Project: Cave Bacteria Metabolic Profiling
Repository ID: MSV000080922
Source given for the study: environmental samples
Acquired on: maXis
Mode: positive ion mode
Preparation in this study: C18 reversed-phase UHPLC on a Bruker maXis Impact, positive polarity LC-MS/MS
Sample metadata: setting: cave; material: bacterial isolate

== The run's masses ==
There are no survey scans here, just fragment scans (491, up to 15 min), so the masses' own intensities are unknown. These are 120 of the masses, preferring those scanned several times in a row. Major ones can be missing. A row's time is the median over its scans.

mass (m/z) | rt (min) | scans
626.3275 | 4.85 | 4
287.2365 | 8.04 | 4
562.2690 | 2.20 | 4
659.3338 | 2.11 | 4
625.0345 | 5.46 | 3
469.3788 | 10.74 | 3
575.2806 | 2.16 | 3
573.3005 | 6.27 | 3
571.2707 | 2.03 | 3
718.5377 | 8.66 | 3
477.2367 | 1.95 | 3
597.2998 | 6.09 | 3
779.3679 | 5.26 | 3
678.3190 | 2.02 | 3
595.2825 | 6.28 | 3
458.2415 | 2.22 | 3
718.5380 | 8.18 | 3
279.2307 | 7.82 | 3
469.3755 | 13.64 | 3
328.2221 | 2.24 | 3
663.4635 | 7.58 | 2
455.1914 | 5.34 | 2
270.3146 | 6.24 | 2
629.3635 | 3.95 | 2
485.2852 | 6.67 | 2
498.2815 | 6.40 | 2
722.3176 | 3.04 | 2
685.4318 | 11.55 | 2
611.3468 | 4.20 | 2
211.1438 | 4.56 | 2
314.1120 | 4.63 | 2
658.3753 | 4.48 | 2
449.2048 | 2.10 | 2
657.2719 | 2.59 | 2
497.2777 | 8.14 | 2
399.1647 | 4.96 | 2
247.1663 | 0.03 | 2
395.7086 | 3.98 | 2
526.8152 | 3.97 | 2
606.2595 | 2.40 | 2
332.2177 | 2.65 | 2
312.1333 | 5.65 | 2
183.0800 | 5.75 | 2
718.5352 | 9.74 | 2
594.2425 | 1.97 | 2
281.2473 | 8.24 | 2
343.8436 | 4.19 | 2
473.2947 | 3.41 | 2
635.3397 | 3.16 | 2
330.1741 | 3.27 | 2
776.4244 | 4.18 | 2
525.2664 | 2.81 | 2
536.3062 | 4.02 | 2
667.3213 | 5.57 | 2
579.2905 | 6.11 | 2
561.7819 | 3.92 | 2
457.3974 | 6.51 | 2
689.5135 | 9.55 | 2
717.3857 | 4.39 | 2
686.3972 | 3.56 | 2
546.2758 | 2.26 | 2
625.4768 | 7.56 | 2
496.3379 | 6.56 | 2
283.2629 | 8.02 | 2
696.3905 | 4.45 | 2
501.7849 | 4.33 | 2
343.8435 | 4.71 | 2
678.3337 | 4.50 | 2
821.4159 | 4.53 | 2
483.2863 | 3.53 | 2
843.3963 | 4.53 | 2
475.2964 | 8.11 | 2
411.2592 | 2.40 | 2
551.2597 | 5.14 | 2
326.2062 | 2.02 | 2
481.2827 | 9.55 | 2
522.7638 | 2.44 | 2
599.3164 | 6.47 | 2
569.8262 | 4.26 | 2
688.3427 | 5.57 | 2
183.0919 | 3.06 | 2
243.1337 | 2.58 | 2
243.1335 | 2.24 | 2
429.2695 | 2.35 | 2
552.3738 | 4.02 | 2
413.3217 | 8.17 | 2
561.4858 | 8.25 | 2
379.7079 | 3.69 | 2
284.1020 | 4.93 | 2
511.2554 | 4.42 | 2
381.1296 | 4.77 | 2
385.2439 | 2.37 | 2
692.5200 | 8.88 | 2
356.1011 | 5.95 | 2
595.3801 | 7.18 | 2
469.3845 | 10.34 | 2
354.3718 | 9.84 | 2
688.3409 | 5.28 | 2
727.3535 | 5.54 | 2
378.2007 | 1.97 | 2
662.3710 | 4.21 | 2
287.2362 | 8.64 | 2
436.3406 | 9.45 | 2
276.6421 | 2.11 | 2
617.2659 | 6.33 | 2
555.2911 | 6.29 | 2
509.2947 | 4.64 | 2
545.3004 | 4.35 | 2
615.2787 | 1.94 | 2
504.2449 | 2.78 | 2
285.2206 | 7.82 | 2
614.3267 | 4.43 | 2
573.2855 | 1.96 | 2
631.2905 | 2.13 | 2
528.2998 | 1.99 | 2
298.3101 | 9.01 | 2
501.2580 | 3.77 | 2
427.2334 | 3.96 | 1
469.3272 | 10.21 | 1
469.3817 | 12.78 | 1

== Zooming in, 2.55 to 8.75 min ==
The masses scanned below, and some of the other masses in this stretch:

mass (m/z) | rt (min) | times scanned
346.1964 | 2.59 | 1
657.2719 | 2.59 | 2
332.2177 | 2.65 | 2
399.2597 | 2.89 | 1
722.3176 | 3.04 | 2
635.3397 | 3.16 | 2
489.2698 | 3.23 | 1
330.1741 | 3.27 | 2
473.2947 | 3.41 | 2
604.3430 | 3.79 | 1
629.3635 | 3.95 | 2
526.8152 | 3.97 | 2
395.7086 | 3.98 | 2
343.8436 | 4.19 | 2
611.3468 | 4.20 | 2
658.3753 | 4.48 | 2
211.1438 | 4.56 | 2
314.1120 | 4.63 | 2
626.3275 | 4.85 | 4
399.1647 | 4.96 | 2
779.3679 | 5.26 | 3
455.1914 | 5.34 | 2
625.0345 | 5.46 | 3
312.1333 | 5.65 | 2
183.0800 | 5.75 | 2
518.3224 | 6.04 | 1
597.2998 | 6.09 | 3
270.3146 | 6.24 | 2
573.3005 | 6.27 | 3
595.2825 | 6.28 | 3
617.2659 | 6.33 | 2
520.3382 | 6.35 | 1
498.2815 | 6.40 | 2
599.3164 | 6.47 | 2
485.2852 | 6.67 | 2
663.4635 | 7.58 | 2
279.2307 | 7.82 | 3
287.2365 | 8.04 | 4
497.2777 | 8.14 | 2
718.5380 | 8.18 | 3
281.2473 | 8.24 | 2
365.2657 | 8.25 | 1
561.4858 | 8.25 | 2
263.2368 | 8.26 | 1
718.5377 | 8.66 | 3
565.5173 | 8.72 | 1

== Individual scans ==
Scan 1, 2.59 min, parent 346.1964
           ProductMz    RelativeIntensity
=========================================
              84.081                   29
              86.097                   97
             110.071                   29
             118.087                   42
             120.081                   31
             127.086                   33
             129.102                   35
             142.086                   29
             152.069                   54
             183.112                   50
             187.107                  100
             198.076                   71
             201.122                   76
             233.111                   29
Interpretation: C15H28N3O6+; most likely C15H27N3O6 as [M+H]+. No structure assigned. Confidence 0.94.
Assigned peaks:
  84.081 C5H10N+
  86.097 C5H12N+
  110.071 C5H8N3+
  118.087 C5H12NO2+
  120.081 C8H10N+
  127.086 C6H11N2O+
  129.102 C6H13N2O+
  142.086 C7H12NO2+
  152.069 C8H10NO2+
  183.112 C9H15N2O2+
  187.107 C8H15N2O3+
  198.076 C9H12NO4+
  201.122 C9H17N2O3+
  233.111 C9H17N2O5+

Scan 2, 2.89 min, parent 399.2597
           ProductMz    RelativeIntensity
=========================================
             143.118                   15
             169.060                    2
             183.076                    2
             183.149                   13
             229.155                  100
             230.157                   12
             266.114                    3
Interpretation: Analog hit: diprotin A | CCC(C)C(N)C(=O)N1CCCC1C(=O)NC(C(=O)O)C(C)CC | [M+H]+ | delta +57.0215 | +C2H3NO. That gives C19H34N4O5 ([M+H]+). The scaffold is a hypothesis.
Assigned peaks:
  143.118 C7H15N2O+
  183.076 C8H11N2O3+
  183.149 C10H19N2O+
  229.155 C11H21N2O3+

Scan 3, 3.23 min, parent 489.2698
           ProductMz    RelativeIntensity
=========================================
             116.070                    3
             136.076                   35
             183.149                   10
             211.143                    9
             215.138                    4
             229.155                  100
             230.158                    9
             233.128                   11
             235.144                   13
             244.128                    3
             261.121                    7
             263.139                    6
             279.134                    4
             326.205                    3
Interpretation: C25H37N4O6+; most likely C25H36N4O6 as [M+H]+. No structure assigned. Confidence 0.97.
Assigned peaks:
  136.076 C8H10NO+
  183.149 C10H19N2O+
  211.143 C11H19N2O2+
  215.138 C10H19N2O3+
  229.155 C11H21N2O3+
  233.128 C13H17N2O2+
  235.144 C13H19N2O2+
  263.139 C14H19N2O3+
  279.134 C14H19N2O4+

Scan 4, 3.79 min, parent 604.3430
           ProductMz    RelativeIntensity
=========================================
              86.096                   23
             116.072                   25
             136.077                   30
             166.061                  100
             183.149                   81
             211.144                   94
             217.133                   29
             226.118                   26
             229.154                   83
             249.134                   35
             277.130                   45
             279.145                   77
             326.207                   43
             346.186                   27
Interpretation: C29H46N7O7+; most likely C29H45N7O7 as [M+H]+. No structure assigned. Confidence 0.92.
Assigned peaks:
  86.096 C5H12N+
  116.072 C5H10NO2+
  136.077 C8H10NO+
  166.061 C7H8N3O2+
  183.149 C10H19N2O+
  211.144 C11H19N2O2+
  217.133 C13H17N2O+
  226.118 C10H16N3O3+
  229.154 C11H21N2O3+

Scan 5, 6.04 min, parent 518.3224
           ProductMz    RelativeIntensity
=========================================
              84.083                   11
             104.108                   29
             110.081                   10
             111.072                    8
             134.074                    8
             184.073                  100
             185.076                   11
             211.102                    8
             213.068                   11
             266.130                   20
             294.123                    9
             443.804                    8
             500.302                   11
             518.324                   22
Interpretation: Level 3: LPC 18:3 | C26H48NO7P | [M+H]+.
Assigned peaks:
  104.108 C5H14NO+
  184.073 C5H15NO4P+
  518.324 C26H49NO7P+ (precursor)

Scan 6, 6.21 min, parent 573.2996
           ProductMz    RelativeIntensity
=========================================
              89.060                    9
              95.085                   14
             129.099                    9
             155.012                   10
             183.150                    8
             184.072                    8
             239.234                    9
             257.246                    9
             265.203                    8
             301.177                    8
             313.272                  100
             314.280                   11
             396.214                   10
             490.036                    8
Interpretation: Probably LPI 16:0, C25H49O12P, as [M+H]+. Confidence 0.75.
Assigned peaks:
  89.060 C4H9O2+
  95.085 C7H11+
  257.246 C16H33O2+
  265.203 C13H29O5+
  313.272 C19H37O3+

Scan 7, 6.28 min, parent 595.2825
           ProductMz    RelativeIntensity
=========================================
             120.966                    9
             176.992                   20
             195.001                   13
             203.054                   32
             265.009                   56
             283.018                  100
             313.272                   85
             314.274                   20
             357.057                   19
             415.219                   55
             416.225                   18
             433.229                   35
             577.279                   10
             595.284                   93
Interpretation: Comes out with scan 6, and together they fit one molecule, C25H49O12P, as [M+H]+ there and [M+Na]+ here. Probably LPI 16:0, C25H49O12P, as [M+Na]+. Confidence 0.80.
Assigned peaks:
  176.992 C3H7NaO5P+
  313.272 C19H37O3+
  577.279 C25H47NaO11P+
  595.284 C25H49NaO12P+ (precursor)

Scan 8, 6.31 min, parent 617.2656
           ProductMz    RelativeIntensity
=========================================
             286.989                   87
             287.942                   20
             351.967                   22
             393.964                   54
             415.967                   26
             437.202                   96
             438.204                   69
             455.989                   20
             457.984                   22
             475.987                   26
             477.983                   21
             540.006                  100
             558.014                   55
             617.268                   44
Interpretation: Elutes with scan 6, and together they fit one molecule, C25H49O12P, as [M+H]+ there and [M+2Na-H]+ here. Without that clue: Neutral losses: C6H12O6 to 437.202.

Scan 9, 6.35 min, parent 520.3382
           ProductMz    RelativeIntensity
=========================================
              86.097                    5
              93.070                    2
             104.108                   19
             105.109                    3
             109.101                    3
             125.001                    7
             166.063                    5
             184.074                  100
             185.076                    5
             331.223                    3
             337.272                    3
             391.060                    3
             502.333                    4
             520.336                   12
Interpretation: lysophosphatidylcholine; LPC 18:2; C26H50NO7P; [M+H]+.
Assigned peaks:
  86.097 C5H12N+
  104.108 C5H14NO+
  125.001 C2H6O4P+
  166.063 C5H13NO3P+
  502.333 C26H49NO6P+
  520.336 C26H51NO7P+ (precursor)

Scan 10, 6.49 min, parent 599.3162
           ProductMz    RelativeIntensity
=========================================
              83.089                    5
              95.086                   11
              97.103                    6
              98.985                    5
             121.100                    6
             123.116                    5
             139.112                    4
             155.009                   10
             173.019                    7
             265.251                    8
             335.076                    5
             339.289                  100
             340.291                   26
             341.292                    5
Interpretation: C27H52O12P+; most likely C27H51O12P as [M+H]+. No structure assigned. Confidence 0.94.
Assigned peaks:
  95.086 C7H11+
  98.985 H4O4P+
  121.100 C9H13+
  123.116 C9H15+
  139.112 C9H15O+
  155.009 C3H8O5P+
  173.019 C3H10O6P+
  265.251 C18H33O+
  335.076 C9H20O11P+
  339.289 C21H39O3+

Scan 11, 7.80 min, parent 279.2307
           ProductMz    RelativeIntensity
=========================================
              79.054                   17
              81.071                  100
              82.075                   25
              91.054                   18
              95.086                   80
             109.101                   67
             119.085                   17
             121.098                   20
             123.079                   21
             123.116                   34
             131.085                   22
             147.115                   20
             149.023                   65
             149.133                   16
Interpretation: Composition C18H31O2+; not identified further. Confidence 1.00.
Assigned peaks:
  79.054 C6H7+
  81.071 C6H9+
  91.054 C7H7+
  95.086 C7H11+
  109.101 C8H13+
  119.085 C9H11+
  123.079 C8H11O+
  123.116 C9H15+
  131.085 C10H11+
  147.115 C11H15+
  149.133 C11H17+

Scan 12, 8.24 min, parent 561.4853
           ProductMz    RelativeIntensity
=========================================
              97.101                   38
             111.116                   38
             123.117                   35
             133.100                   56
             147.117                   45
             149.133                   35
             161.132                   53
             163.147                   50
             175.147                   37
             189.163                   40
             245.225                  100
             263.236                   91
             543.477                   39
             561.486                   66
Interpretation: Best ion formula, uncertain: C36H65O4+. This scan alone may not settle the call. Confidence 0.74.
Assigned peaks:
  97.101 C7H13+
  111.116 C8H15+
  123.117 C9H15+
  133.100 C10H13+
  147.117 C11H15+
  149.133 C11H17+
  161.132 C12H17+
  163.147 C12H19+
  175.147 C13H19+
  189.163 C14H21+
  245.225 C18H29+
  263.236 C18H31O+
  543.477 C36H63O3+
  561.486 C36H65O4+ (precursor)

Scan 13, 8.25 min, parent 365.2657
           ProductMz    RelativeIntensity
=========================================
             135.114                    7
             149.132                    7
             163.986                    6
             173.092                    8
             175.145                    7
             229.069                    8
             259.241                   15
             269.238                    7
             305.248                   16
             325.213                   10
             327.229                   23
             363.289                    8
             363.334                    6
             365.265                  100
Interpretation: Neutral losses: C2H4O2 to 305.248.

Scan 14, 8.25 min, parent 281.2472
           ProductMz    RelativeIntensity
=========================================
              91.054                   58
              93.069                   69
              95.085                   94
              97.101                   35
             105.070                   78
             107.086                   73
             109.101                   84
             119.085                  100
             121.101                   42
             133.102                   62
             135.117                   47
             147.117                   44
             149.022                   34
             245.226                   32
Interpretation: Composition C18H33O2+; not identified further. Confidence 1.00.
Assigned peaks:
  91.054 C7H7+
  93.069 C7H9+
  95.085 C7H11+
  97.101 C7H13+
  105.070 C8H9+
  107.086 C8H11+
  109.101 C8H13+
  119.085 C9H11+
  121.101 C9H13+
  133.102 C10H13+
  135.117 C10H15+
  147.117 C11H15+
  245.226 C18H29+

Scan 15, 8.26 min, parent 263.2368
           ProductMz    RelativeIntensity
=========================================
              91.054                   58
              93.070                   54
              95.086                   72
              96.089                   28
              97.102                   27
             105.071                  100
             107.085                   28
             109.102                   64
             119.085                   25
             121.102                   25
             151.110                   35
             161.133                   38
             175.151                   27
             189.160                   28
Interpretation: Composition C18H31O+; not identified further. Confidence 1.00.
Assigned peaks:
  91.054 C7H7+
  93.070 C7H9+
  95.086 C7H11+
  97.102 C7H13+
  105.071 C8H9+
  107.085 C8H11+
  109.102 C8H13+
  119.085 C9H11+
  121.102 C9H13+
  151.110 C10H15O+
  161.133 C12H17+

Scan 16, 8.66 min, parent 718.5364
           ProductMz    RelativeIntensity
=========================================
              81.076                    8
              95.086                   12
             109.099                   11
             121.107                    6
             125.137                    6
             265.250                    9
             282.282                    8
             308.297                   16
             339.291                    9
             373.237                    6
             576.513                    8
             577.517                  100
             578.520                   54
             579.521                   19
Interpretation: Composition C39H77NO8P+; not identified further. Confidence 0.99. Class: Glycerophospholipids.
Assigned peaks:
  95.086 C7H11+
  265.250 C18H33O+
  282.282 C18H36NO+
  308.297 C20H38NO+
  339.291 C21H39O3+
  577.517 C37H69O4+

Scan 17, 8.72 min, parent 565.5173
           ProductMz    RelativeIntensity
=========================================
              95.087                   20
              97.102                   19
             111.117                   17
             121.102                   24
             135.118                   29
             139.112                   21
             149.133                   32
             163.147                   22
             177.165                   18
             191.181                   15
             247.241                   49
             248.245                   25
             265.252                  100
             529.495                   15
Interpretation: Composition C36H69O4+; not identified further. Confidence 1.00. Class: Fatty Acyls.
Assigned peaks:
  95.087 C7H11+
  97.102 C7H13+
  111.117 C8H15+
  121.102 C9H13+
  135.118 C10H15+
  139.112 C9H15O+
  149.133 C11H17+
  163.147 C12H19+
  177.165 C13H21+
  191.181 C14H23+
  247.241 C18H31+
  265.252 C18H33O+
  529.495 C36H65O2+

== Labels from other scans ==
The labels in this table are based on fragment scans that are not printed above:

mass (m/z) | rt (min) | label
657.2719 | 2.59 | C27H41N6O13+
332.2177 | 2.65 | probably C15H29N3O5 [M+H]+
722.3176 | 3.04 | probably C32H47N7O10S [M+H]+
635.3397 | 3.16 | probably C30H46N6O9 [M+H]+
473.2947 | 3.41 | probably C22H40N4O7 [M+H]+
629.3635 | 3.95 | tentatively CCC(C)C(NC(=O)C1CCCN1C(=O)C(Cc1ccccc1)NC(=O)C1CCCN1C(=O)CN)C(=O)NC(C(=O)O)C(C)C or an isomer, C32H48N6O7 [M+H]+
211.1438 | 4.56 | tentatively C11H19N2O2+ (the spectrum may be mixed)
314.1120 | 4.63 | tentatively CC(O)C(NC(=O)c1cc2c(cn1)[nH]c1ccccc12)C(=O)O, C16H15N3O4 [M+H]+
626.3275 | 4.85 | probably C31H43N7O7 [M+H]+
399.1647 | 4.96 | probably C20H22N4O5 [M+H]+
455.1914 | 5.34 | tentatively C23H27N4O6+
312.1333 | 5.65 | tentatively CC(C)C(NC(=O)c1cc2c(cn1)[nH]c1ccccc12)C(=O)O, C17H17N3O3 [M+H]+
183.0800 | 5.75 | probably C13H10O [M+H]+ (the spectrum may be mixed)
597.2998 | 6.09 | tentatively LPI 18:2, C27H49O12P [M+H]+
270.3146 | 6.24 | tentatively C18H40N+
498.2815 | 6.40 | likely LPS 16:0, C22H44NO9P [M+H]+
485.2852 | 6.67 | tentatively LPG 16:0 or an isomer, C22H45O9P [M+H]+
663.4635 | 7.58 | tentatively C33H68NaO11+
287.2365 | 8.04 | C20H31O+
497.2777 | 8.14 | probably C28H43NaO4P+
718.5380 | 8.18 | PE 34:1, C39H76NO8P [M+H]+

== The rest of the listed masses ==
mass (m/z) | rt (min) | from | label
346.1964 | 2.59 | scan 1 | probably C15H27N3O6 [M+H]+
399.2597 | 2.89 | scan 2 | probably C19H34N4O5 [M+H]+
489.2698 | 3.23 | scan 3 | probably C25H36N4O6 [M+H]+
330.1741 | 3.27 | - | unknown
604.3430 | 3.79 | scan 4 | probably C29H45N7O7 [M+H]+
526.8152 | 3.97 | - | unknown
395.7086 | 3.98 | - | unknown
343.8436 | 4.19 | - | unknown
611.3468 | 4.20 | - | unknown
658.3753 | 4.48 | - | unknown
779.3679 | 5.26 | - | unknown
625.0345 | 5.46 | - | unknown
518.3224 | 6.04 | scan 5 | LPC 18:3, C26H48NO7P [M+H]+
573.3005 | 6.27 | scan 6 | likely LPI 16:0, C25H49O12P [M+H]+
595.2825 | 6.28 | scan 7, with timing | probably [M+Na]+ of the molecule that gives 573.3005 (likely LPI 16:0)
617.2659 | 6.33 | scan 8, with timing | probably [M+2Na-H]+ of the molecule that gives 573.3005 (likely LPI 16:0)
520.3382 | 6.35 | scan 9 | LPC 18:2, C26H50NO7P [M+H]+
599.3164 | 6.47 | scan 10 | probably C27H51O12P [M+H]+
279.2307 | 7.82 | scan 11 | C18H31O2+
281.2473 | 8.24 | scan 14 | C18H33O2+
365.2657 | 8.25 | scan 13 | unknown
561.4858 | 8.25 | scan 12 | tentatively C36H65O4+
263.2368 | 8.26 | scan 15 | C18H31O+
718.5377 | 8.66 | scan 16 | C39H77NO8P+
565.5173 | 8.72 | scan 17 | C36H69O4+

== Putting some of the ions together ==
- At 6.27 min, 3 masses probably come from one molecule, likely LPI 16:0 (C25H49O12P): 573.3005 [M+H]+, 595.2825 [M+Na]+ and 617.2659 [M+2Na-H]+.